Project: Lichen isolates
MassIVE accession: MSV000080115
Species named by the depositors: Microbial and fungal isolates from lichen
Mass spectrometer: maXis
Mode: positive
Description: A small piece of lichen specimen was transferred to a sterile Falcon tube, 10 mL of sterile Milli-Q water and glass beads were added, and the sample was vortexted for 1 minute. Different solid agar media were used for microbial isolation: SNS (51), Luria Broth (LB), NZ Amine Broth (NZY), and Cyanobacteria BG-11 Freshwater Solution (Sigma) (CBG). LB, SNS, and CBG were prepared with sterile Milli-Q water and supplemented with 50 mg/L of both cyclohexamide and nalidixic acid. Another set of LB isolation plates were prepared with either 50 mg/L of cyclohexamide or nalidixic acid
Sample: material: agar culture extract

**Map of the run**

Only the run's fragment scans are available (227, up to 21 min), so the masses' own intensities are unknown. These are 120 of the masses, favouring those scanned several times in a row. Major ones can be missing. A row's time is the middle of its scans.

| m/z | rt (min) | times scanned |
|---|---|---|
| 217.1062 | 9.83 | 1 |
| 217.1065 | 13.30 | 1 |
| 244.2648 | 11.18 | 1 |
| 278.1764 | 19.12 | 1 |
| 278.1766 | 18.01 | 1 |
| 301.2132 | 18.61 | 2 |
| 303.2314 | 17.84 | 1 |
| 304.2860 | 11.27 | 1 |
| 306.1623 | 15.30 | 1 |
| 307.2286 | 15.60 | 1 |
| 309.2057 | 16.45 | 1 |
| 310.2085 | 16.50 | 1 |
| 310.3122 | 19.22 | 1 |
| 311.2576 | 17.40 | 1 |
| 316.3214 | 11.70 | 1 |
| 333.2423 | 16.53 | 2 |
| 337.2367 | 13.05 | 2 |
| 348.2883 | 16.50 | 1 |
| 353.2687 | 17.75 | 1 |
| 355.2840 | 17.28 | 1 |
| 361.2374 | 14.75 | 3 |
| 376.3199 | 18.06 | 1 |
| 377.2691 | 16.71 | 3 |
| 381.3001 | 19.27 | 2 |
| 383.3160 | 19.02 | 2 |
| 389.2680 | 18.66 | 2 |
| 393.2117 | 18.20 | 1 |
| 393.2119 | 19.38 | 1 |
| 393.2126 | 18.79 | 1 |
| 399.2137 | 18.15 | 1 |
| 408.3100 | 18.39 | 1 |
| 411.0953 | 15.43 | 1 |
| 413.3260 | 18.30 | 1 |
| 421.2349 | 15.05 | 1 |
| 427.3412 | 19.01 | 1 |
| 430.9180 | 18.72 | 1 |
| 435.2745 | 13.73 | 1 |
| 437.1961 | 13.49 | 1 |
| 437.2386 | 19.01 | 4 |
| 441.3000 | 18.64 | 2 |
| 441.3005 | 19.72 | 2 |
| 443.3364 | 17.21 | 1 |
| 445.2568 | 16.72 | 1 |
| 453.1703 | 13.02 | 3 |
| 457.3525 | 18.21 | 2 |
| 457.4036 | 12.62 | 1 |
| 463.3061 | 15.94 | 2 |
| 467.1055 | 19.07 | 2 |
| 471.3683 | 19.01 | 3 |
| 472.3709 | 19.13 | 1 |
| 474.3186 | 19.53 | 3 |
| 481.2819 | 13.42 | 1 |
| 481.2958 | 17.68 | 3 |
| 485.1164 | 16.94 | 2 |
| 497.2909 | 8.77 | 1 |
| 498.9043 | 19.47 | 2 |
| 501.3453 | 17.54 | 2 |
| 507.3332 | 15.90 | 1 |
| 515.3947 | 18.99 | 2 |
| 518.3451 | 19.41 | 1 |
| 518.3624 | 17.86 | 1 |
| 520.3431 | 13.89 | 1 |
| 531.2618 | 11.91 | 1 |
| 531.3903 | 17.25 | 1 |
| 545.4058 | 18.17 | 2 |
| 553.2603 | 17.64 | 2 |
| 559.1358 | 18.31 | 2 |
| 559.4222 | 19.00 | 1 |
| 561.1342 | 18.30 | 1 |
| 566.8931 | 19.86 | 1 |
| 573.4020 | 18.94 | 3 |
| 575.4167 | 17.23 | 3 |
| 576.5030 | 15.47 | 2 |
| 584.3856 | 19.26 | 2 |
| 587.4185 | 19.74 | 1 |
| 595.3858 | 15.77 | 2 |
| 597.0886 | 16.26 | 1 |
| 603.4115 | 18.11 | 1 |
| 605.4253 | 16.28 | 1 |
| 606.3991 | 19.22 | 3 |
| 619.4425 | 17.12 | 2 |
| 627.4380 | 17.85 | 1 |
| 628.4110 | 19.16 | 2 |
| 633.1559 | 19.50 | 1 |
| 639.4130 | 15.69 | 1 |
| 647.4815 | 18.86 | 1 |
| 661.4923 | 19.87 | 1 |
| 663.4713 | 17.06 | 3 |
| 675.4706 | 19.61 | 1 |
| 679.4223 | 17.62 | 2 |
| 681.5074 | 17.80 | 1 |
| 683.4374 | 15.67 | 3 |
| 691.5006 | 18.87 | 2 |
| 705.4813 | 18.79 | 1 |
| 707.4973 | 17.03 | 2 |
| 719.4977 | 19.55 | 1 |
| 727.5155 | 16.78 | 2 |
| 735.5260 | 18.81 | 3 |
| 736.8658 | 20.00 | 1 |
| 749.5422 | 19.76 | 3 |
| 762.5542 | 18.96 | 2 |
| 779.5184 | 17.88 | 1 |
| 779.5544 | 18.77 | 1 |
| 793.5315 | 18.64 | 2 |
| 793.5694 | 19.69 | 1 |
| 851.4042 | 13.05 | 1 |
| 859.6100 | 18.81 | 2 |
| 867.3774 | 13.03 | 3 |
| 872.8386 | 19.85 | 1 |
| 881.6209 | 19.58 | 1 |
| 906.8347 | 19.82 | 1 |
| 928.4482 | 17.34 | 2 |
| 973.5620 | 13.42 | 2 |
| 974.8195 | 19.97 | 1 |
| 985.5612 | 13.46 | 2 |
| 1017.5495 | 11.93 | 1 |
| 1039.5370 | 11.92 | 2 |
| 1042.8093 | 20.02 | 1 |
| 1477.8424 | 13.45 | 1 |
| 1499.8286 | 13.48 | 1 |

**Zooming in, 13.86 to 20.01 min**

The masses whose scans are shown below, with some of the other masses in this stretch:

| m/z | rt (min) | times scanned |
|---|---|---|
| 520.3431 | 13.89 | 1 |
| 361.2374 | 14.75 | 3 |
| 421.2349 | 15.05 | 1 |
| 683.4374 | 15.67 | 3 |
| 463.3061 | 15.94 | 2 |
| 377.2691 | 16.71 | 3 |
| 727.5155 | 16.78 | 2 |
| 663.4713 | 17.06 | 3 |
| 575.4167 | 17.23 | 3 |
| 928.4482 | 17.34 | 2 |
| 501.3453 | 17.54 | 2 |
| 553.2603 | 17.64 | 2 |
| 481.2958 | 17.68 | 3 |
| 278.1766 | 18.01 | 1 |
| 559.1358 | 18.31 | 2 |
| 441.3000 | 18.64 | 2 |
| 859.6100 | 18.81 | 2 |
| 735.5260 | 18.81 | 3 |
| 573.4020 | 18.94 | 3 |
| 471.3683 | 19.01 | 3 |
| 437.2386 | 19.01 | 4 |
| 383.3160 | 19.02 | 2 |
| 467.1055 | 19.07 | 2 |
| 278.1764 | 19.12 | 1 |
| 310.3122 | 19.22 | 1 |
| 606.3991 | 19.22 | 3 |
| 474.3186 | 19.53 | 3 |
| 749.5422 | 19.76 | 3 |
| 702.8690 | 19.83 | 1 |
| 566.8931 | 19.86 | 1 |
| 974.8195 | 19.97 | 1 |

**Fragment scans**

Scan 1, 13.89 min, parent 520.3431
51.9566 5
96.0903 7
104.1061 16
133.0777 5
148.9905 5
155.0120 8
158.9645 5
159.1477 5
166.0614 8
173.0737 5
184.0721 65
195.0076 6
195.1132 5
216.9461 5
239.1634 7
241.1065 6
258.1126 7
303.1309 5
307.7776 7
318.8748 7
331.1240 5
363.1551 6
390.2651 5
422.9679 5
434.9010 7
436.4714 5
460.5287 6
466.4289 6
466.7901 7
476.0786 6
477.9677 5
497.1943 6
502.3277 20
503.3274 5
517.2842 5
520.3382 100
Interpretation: A weak lead: LPC 18:2, C26H50NO7P, [M+H]+. Estimated probability 0.58.
Annotated peaks:
- m/z 104.1061 C5H14NO+
- m/z 239.1634 C14H23O3+
- m/z 258.1126 C15H16NO3+
- m/z 502.3277 C26H49NO6P+ (loss of H2O)
- m/z 520.3382 precursor

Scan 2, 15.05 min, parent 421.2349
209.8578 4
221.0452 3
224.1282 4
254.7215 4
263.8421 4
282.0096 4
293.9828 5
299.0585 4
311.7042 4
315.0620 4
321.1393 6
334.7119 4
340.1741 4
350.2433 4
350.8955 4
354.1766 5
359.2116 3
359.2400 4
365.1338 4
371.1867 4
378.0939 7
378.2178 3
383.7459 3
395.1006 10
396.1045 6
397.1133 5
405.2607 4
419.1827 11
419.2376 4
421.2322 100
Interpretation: Tentative composition C18H39NaO7P+. A better scan would help confirm this.

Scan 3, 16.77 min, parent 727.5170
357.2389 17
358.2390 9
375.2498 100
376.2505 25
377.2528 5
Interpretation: Tentative composition C42H72NaO8+. Estimated probability 0.69.
Annotated peaks:
- m/z 375.2498 C21H36NaO4+

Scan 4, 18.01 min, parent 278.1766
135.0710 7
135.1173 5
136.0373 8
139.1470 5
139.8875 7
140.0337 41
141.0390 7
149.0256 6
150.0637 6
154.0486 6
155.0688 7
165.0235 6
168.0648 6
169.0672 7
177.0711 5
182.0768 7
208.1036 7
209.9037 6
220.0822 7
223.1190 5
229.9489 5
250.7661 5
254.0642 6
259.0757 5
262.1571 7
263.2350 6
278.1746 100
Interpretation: Tentative composition C16H24NO3+.

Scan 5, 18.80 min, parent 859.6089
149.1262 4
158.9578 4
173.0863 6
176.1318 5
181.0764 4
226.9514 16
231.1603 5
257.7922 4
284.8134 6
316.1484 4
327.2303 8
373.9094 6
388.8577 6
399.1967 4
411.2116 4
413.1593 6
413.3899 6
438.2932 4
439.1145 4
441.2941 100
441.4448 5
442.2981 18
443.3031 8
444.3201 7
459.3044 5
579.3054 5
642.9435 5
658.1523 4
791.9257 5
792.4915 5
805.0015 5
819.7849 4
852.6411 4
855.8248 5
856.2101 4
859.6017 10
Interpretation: The ion is C52H84NaO8+. A better scan would help confirm this.

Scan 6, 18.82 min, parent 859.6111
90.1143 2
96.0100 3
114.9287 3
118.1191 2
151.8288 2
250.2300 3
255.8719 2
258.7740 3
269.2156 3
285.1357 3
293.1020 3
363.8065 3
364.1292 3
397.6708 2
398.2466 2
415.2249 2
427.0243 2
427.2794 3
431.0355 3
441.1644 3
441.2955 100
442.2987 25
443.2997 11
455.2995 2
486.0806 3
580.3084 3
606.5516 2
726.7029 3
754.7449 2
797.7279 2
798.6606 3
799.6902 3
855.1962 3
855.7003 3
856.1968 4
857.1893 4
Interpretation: The ion is C52H84NaO8+.

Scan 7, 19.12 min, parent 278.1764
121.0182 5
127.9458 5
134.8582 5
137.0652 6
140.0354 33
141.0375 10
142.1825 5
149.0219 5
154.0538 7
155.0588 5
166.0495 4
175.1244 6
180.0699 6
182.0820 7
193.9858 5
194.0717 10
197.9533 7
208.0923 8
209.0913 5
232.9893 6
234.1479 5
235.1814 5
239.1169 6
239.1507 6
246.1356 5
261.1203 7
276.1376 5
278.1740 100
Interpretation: Tentative composition C16H24NO3+.

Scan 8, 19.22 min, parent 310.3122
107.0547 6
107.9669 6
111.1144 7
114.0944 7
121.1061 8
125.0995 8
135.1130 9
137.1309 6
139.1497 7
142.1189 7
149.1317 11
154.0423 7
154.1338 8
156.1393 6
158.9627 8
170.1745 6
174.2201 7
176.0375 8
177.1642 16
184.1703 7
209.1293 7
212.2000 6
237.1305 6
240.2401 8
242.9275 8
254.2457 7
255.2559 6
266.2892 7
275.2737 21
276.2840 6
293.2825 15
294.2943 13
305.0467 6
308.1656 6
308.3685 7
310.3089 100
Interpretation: A weak lead: FA 20:1 amide, C20H39NO, [M+H]+.

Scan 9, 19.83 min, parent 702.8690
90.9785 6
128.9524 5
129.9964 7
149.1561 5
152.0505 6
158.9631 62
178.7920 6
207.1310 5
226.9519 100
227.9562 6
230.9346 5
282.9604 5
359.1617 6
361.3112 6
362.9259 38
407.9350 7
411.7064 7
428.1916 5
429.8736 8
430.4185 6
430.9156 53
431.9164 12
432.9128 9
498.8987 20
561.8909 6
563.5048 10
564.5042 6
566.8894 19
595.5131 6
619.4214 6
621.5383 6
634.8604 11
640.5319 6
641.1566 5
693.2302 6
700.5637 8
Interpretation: Probably not a sample metabolite as such: salt cluster ion, C10H6O16F6Na9+. Estimated probability 0.91.

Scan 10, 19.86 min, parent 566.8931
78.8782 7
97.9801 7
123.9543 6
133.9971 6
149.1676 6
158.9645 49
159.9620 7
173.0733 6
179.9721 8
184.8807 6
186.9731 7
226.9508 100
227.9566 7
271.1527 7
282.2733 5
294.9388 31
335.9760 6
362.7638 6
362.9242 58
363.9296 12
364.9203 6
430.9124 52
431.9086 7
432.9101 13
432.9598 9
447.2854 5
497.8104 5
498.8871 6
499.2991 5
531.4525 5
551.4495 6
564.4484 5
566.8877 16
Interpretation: Reads as salt cluster ion. Estimated probability 0.80.

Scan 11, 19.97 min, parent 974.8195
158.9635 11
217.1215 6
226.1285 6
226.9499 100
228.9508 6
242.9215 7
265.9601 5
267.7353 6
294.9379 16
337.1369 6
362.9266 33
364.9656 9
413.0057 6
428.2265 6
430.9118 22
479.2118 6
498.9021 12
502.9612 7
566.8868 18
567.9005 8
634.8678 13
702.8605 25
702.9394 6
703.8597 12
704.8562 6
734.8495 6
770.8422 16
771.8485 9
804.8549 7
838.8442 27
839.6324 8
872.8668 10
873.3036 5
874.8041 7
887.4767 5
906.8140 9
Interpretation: Tentative composition C63H108NO6+. Much of the strong signal is not assigned to this ion.

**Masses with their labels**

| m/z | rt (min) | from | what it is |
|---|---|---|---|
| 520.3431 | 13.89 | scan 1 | tentatively LPC 18:2, C26H50NO7P [M+H]+ |
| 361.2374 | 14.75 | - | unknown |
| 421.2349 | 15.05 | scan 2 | tentatively C18H39NaO7P+ |
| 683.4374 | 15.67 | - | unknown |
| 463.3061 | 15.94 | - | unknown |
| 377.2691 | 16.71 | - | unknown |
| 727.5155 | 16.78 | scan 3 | tentatively C42H72NaO8+ |
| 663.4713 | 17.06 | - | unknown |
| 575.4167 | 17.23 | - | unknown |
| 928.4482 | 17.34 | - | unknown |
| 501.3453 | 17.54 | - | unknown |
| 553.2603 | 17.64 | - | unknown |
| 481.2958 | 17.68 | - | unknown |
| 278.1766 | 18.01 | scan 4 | tentatively C16H24NO3+ |
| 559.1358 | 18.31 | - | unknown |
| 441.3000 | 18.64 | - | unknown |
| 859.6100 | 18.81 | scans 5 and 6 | probably C52H84NaO8+ |
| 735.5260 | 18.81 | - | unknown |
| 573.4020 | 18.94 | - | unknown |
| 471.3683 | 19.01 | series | likely an ethoxylated polymer, one of a series with steps of C2H4O |
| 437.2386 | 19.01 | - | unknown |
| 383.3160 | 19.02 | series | likely an ethoxylated polymer, one of a series with steps of C2H4O |
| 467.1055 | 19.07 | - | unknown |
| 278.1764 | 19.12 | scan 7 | tentatively C16H24NO3+ |
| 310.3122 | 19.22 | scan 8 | tentatively FA 20:1 amide, C20H39NO [M+H]+ |
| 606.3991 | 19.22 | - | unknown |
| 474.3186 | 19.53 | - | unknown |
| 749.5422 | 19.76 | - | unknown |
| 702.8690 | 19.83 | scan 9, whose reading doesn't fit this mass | unknown |
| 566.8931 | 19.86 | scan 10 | probably a salt cluster ion |
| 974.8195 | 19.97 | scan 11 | tentatively C63H108NO6+ (the spectrum may be mixed) |